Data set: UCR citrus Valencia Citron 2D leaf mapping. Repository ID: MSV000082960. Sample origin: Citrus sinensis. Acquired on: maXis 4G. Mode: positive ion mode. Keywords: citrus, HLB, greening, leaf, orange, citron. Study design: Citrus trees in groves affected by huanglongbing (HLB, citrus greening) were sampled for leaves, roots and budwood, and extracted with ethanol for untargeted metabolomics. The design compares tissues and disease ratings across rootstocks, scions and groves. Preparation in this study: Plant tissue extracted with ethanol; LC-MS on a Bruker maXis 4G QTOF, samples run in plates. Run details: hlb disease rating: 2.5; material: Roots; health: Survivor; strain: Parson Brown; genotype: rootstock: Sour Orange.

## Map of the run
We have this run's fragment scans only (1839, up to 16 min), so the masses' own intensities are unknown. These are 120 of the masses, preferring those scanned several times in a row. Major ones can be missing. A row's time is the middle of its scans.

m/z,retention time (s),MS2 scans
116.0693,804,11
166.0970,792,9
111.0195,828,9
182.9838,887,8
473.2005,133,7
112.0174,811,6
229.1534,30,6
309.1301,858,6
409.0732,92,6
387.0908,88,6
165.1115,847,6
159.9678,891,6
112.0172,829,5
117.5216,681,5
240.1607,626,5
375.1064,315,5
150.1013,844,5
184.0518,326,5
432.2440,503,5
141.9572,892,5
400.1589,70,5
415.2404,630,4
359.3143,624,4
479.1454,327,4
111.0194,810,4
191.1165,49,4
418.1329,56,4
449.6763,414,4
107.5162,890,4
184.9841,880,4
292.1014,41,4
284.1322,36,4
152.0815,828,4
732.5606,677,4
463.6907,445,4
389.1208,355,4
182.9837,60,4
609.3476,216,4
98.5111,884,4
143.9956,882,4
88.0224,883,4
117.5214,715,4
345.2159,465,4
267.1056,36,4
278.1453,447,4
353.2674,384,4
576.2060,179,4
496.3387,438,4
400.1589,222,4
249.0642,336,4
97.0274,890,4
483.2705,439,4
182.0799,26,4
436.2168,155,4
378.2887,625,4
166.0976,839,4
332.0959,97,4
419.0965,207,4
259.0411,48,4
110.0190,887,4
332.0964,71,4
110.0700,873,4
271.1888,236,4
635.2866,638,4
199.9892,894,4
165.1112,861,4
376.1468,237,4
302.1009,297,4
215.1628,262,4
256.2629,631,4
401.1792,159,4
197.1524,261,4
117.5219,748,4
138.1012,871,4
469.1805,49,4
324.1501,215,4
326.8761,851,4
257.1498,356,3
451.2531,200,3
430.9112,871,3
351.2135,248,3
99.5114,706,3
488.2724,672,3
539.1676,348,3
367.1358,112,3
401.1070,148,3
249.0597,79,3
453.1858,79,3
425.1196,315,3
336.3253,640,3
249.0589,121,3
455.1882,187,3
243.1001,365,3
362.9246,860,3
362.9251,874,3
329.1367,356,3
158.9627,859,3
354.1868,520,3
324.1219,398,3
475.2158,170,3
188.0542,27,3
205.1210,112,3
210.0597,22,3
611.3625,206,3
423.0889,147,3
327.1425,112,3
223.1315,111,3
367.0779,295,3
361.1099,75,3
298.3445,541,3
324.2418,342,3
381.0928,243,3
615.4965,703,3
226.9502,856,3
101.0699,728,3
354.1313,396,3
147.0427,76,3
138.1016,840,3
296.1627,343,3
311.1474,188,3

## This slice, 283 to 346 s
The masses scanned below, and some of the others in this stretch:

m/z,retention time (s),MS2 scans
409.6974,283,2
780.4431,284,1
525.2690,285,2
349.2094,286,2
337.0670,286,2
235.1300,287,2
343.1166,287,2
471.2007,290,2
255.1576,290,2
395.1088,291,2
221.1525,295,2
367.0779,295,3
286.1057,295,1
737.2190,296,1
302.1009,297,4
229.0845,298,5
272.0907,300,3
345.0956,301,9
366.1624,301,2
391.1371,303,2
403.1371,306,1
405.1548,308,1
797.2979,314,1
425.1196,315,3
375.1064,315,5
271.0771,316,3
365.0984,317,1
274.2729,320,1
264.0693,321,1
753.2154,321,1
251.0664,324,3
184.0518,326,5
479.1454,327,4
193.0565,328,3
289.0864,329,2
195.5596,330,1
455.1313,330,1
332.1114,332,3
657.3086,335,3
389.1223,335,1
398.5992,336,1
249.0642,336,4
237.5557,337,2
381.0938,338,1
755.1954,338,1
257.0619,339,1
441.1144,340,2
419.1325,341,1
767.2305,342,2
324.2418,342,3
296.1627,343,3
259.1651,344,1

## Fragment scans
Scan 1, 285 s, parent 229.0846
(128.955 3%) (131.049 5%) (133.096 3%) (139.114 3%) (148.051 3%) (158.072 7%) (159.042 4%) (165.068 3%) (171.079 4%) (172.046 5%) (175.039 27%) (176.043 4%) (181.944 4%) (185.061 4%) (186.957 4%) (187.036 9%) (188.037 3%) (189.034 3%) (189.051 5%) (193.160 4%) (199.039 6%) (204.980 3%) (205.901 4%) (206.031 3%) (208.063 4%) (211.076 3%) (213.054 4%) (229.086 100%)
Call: The ion is C14H13O3+. Estimated probability 0.98.
Fragment ions: m/z 131.049 C9H7O+ loss of C5H6O2 | m/z 159.042 C10H7O2+ loss of C4H6O | m/z 165.068 C13H9+ loss of CH2O2 + H2O | m/z 171.079 C12H11O+ loss of C2H2O2 | m/z 175.039 C10H7O3+ loss of C4H6 | m/z 187.036 C11H7O3+ loss of C3H6 | m/z 189.051 C11H9O3+ loss of C3H4 | m/z 211.076 C14H11O2+ loss of H2O | m/z 213.054 C13H9O3+ loss of CH4 | m/z 229.086 precursor

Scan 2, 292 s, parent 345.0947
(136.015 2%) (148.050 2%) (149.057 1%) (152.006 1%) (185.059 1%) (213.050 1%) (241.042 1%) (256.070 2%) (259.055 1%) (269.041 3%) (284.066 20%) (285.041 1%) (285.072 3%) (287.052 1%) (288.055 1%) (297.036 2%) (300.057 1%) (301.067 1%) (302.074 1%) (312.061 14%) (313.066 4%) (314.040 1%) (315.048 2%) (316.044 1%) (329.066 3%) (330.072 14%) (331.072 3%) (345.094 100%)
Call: The ion is C18H17O7+. Estimated probability 1.00. Likely class: Flavonoids.
Fragment ions: m/z 149.057 C9H9O2+ loss of C9H8O5 | m/z 185.059 C12H9O2+ loss of C6H8O5 | m/z 269.041 C15H9O5+ loss of C3H8O2 | m/z 297.036 C16H9O6+ | m/z 301.067 C16H13O6+ loss of C2H4O | m/z 315.048 C16H11O7+ loss of C2H6 | m/z 329.066 C17H13O7+ loss of CH4 | m/z 345.094 precursor

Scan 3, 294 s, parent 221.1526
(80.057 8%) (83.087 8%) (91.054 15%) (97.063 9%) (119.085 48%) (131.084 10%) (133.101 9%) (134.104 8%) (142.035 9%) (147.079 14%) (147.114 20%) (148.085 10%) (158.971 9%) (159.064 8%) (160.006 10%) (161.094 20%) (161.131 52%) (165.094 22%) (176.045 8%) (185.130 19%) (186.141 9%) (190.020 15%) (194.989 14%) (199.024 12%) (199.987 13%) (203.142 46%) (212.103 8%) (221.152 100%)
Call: The ion is C14H21O2+. Estimated probability 0.98.
Fragment ions: m/z 91.054 C7H7+ loss of C7H14O2 | m/z 97.063 C6H9O+ loss of C8H12O | m/z 119.085 C9H11+ loss of C5H10O2 | m/z 131.084 C10H11+ loss of C4H10O2 | m/z 133.101 C10H13+ loss of C4H8O2 | m/z 147.079 C10H11O+ loss of C4H10O | m/z 147.114 C11H15+ loss of C3H6O2 | m/z 161.094 C11H13O+ loss of C3H8O | m/z 161.131 C12H17+ loss of C2H4O2 | m/z 185.130 C14H17+ loss of 2 H2O | m/z 203.142 C14H19O+ loss of H2O | m/z 221.152 precursor

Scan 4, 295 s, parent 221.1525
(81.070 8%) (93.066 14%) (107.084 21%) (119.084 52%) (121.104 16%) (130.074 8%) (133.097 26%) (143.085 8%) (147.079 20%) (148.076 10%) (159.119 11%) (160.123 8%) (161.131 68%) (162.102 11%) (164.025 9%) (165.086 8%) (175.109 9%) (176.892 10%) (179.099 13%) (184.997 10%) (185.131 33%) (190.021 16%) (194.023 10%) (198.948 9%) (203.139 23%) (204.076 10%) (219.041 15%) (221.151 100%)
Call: The ion is C14H21O2+. Estimated probability 0.97.
Fragment ions: m/z 81.070 C6H9+ loss of C8H12O2 | m/z 107.084 C8H11+ loss of C6H10O2 | m/z 119.084 C9H11+ loss of C5H10O2 | m/z 143.085 C11H11+ | m/z 147.079 C10H11O+ loss of C4H10O | m/z 161.131 C12H17+ loss of C2H4O2 | m/z 175.109 C12H15O+ loss of C2H6O | m/z 185.131 C14H17+ loss of 2 H2O | m/z 221.151 precursor

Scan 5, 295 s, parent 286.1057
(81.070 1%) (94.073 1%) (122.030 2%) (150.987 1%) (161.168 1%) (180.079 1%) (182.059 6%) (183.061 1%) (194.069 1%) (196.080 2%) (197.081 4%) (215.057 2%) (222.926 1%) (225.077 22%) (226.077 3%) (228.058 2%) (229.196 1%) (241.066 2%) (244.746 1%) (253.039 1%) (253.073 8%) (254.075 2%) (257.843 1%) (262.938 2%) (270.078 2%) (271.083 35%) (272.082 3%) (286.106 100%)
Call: C16H16NO4+; most likely C16H15NO4 as [M+H]+. No structure assigned. Estimated probability 0.96.
Fragment ions: m/z 182.059 C12H8NO+ loss of C4H8O3 | m/z 197.081 C10H13O4+ loss of C6H3N | m/z 286.106 precursor
Structure candidates for C16H15NO4 [M+H]+, most likely first: Arborinine, COc1cc2c(c(O)c1OC)c(=O)c1ccccc1n2C 0.12 | 2-hydroxy-1,3-dimethoxy-10-methylacridin-9-one, COc1cc2c(c(OC)c1O)c(=O)c1ccccc1n2C 0.03 | something else 0.85

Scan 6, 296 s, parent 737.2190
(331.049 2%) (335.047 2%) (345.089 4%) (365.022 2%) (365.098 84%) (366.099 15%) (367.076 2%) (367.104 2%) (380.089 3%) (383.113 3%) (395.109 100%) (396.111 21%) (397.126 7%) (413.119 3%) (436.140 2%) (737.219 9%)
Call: Ranked ion formulas (unconfirmed): C41H37O13+ 0.29.

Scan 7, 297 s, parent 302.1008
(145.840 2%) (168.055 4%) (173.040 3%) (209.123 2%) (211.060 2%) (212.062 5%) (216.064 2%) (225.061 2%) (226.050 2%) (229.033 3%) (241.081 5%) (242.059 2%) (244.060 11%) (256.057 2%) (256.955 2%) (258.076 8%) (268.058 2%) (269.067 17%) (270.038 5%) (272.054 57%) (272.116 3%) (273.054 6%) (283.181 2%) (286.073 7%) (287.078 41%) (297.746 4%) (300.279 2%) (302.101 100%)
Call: C16H16NO5+; most likely C16H15NO5 as [M+H]+. No structure assigned. Estimated probability 0.96.
Fragment ions: m/z 216.064 C12H10NO3+ loss of C4H6O2 | m/z 244.060 C13H10NO4+ loss of C3H6O | m/z 258.076 C14H12NO4+ loss of C2H4O | m/z 272.054 C14H10NO5+ loss of C2H6 | m/z 302.101 precursor

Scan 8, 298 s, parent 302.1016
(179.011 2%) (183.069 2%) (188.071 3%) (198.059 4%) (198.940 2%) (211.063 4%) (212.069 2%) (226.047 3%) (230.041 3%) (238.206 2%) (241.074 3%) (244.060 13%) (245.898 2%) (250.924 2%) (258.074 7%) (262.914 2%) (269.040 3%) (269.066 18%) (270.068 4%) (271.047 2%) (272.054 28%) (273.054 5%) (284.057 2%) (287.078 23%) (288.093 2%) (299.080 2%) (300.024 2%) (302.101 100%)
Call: C16H16NO5+; most likely C16H15NO5 as [M+H]+. No structure assigned. Estimated probability 0.94.
Fragment ions: m/z 226.047 C13H8NO3+ loss of C3H8O2 | m/z 244.060 C13H10NO4+ loss of C3H6O | m/z 258.074 C14H12NO4+ loss of C2H4O | m/z 272.054 C14H10NO5+ loss of C2H6 | m/z 302.101 precursor

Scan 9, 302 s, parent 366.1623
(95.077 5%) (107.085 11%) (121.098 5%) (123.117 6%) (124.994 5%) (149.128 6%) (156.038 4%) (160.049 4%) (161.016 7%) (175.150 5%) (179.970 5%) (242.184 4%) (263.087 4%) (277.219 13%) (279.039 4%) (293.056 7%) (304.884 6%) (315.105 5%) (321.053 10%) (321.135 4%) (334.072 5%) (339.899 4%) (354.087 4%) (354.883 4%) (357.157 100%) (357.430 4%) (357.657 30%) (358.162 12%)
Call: Fragments with one fitting formula: 123.117 C9H15+, 107.085 C8H11+.

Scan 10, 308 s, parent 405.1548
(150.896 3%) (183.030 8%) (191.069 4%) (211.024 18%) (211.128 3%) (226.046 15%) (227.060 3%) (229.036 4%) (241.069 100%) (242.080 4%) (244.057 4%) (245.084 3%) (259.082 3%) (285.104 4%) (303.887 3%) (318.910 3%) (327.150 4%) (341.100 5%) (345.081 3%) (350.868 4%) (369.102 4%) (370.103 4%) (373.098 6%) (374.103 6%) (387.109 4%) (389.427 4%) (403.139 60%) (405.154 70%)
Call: C21H25O8+; most likely C21H24O8 as [M+H]+. No structure assigned. This scan alone may not settle the call. Estimated probability 0.75.
Fragment ions: m/z 191.069 C11H11O3+ | m/z 241.069 C11H13O6+ loss of C10H12O2 | m/z 341.100 C19H17O6+ | m/z 405.154 precursor
Structure candidates for C21H24O8 [M+H]+, most likely first: COc1ccc(C=CC(=O)c2c(O)c(OC)c(OC)c(OC)c2OC)c(OC)c1 0.10 | COc1ccc(C=CC(=O)c2c(O)c(OC)c(OC)c(OC)c2OC)cc1OC 0.09 | COc1c(C)cc(C2CC(=O)c3c(OC)c(OC)c(OC)c(OC)c3O2)cc1O 0.09 | Citromitin, COc1ccc(C2CC(=O)c3c(OC)c(OC)c(OC)c(OC)c3O2)cc1OC 0.08 | COc1cc(C=CC(=O)c2c(O)c(OC)c(OC)c(OC)c2OC)cc(OC)c1 0.04 | something else 0.60

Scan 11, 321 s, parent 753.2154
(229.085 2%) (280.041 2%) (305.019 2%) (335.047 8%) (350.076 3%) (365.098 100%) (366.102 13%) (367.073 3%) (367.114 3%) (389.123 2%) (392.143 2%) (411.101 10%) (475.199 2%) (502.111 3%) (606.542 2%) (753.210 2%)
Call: Ranked ion formulas (unconfirmed): C32H42NaO19+ 0.09.

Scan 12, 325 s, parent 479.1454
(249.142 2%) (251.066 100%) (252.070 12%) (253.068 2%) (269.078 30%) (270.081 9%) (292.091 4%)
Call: The ion is C28H24NaO6+. Estimated probability 0.99. Likely class: Coumarins and derivatives.

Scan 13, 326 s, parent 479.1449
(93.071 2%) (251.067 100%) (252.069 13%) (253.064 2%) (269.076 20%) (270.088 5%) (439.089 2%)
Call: The ion is C28H24NaO6+. Estimated probability 0.99.
Fragment ions: m/z 269.076 C14H14NaO4+

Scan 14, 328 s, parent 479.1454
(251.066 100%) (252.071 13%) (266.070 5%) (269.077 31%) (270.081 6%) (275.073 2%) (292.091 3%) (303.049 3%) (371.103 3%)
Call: The ion is C28H24NaO6+. Estimated probability 0.99.

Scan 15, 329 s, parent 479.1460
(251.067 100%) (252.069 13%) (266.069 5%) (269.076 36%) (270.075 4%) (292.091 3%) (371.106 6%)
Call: The ion is C28H24NaO6+. Estimated probability 0.99.
Fragment ions: m/z 371.106 C27H15O2+

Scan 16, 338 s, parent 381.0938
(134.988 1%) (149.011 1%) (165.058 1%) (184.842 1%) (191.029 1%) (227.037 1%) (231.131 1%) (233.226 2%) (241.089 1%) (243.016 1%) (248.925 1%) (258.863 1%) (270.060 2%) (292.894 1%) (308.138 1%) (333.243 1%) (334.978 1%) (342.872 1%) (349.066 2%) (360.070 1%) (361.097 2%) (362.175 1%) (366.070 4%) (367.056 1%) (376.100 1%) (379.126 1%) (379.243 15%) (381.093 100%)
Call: Ion formula probably C19H18NaO7+. This scan alone may not settle the call.

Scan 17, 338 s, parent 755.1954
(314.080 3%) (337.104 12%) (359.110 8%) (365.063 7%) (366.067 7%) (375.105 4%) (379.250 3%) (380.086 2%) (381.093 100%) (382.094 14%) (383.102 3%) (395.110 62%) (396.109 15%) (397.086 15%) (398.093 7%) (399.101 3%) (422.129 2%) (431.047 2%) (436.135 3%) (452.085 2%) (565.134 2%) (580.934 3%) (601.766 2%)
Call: Ranked ion formulas (unconfirmed): C40H35O15+ 0.19.

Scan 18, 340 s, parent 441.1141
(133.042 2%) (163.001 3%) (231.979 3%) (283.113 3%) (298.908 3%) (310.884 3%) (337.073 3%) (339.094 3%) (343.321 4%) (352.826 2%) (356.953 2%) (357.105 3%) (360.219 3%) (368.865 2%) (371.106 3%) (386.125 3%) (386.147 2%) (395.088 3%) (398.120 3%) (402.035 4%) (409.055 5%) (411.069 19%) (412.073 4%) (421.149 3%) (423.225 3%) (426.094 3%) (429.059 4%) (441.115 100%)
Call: Ion formula probably C21H22NaO9+. This scan alone may not settle the call.

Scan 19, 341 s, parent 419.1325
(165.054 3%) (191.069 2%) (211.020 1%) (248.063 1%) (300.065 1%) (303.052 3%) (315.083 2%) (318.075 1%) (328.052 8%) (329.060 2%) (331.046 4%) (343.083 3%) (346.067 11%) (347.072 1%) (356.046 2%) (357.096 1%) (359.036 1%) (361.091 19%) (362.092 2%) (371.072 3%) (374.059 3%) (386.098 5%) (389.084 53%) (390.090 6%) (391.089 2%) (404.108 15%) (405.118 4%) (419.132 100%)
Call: Tentatively 7-Hydroxy-3,3',4',5,6,8-hexamethoxyflavone, COc1ccc(-c2oc3c(OC)c(O)c(OC)c(OC)c3c(=O)c2OC)cc1OC or a related isomer (C21H22O9, [M+H]+). Estimated probability 0.53. Likely class: Flavonoids.
Fragment ions: m/z 165.054 C9H9O3+ | m/z 329.060 C17H13O7+ loss of C4H10O2 | m/z 361.091 C18H17O8+ loss of C3H6O | m/z 371.072 C19H15O8+ | m/z 389.084 C19H17O9+ loss of C2H6 | m/z 405.118 C20H21O9+ loss of CH2 | m/z 419.132 precursor

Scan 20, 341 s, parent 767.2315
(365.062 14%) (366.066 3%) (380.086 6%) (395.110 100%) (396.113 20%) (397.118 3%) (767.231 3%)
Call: The ion is C40H40NaO14+. Estimated probability 1.00.

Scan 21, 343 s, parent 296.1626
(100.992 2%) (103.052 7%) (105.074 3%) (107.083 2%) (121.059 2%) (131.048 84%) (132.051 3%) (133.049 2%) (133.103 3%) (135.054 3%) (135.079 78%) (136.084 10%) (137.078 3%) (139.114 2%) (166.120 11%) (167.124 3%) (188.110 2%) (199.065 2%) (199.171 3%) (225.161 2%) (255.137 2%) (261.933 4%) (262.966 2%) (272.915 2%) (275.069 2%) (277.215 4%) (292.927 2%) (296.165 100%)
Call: The ion is C19H22NO2+. This scan alone may not settle the call. Estimated probability 0.97.
Fragment ions: m/z 103.052 C8H7+ loss of C11H15NO2 | m/z 131.048 C9H7O+ loss of C10H15NO | m/z 135.079 C9H11O+ loss of C10H11NO | m/z 296.165 precursor

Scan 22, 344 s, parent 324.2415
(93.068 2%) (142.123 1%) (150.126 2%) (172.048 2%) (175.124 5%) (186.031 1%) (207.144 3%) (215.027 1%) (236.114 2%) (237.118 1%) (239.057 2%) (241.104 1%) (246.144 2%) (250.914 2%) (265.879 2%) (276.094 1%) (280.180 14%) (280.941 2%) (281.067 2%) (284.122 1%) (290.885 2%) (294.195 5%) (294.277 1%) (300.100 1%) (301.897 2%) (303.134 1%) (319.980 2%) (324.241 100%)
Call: Likely 4-[4-(diethylamino)benzenecarboximidoyl]-N,N-diethylaniline, CCN(CC)c1ccc(C(=N)c2ccc(N(CC)CC)cc2)cc1 (C21H29N3, [M+H]+).

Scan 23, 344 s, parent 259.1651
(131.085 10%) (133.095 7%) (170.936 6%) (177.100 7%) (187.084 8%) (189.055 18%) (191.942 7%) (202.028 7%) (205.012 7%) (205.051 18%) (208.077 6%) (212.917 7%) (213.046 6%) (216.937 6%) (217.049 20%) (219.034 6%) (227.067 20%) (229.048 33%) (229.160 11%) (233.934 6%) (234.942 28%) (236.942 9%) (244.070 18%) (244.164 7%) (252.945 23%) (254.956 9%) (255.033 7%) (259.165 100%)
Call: Fragments with one fitting formula: 133.095 C5H13N2O2+.

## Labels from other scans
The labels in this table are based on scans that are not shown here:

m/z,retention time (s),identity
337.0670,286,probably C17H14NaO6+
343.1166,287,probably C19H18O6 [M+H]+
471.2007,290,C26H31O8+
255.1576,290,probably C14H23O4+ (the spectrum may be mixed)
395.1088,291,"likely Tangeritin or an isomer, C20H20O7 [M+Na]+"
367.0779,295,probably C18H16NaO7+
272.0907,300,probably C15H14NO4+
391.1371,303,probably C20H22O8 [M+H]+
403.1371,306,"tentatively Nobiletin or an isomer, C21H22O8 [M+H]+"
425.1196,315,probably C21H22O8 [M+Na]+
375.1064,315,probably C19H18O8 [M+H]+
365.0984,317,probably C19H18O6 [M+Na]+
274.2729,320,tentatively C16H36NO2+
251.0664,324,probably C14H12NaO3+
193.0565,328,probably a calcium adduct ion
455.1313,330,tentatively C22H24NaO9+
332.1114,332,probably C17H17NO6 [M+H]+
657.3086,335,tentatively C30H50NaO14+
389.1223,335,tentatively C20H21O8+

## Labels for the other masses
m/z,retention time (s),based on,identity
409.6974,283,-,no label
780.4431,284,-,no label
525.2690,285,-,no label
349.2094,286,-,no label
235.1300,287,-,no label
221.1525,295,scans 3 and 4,C14H21O2+
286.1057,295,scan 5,probably C16H15NO4 [M+H]+
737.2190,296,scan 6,no label
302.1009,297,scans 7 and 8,probably C16H15NO5 [M+H]+
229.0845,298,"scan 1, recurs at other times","C14H13O3+ (perhaps background, or a peak's tail)"
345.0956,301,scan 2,C18H17O7+
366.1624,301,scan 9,no label
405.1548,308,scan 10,probably C21H24O8 [M+H]+
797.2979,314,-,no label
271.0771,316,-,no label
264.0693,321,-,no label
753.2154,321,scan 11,no label
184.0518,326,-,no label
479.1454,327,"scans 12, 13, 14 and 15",C28H24NaO6+
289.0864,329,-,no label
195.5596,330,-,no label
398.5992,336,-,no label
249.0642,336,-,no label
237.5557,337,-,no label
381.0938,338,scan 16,tentatively C19H18NaO7+
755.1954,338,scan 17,no label
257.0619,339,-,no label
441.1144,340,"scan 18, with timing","probably [M+Na]+ of the molecule that gives 419.1325 (tentatively 7-Hydroxy-3,3',4',5,6,8-hexamethoxyflavone or an isomer)"
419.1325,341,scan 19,"tentatively 7-Hydroxy-3,3',4',5,6,8-hexamethoxyflavone or an isomer, C21H22O9 [M+H]+"
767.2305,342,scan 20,C40H40NaO14+
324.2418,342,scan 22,"likely 4-[4-(diethylamino)benzenecarboximidoyl]-N,N-diethylaniline, C21H29N3 [M+H]+, usually a lab contaminant"
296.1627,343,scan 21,probably C19H22NO2+
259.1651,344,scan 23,no label

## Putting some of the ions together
- At 341 s, 2 masses probably come from one molecule, tentatively 7-Hydroxy-3,3',4',5,6,8-hexamethoxyflavone or an isomer (C21H22O9): 419.1325 [M+H]+ and 441.1144 [M+Na]+.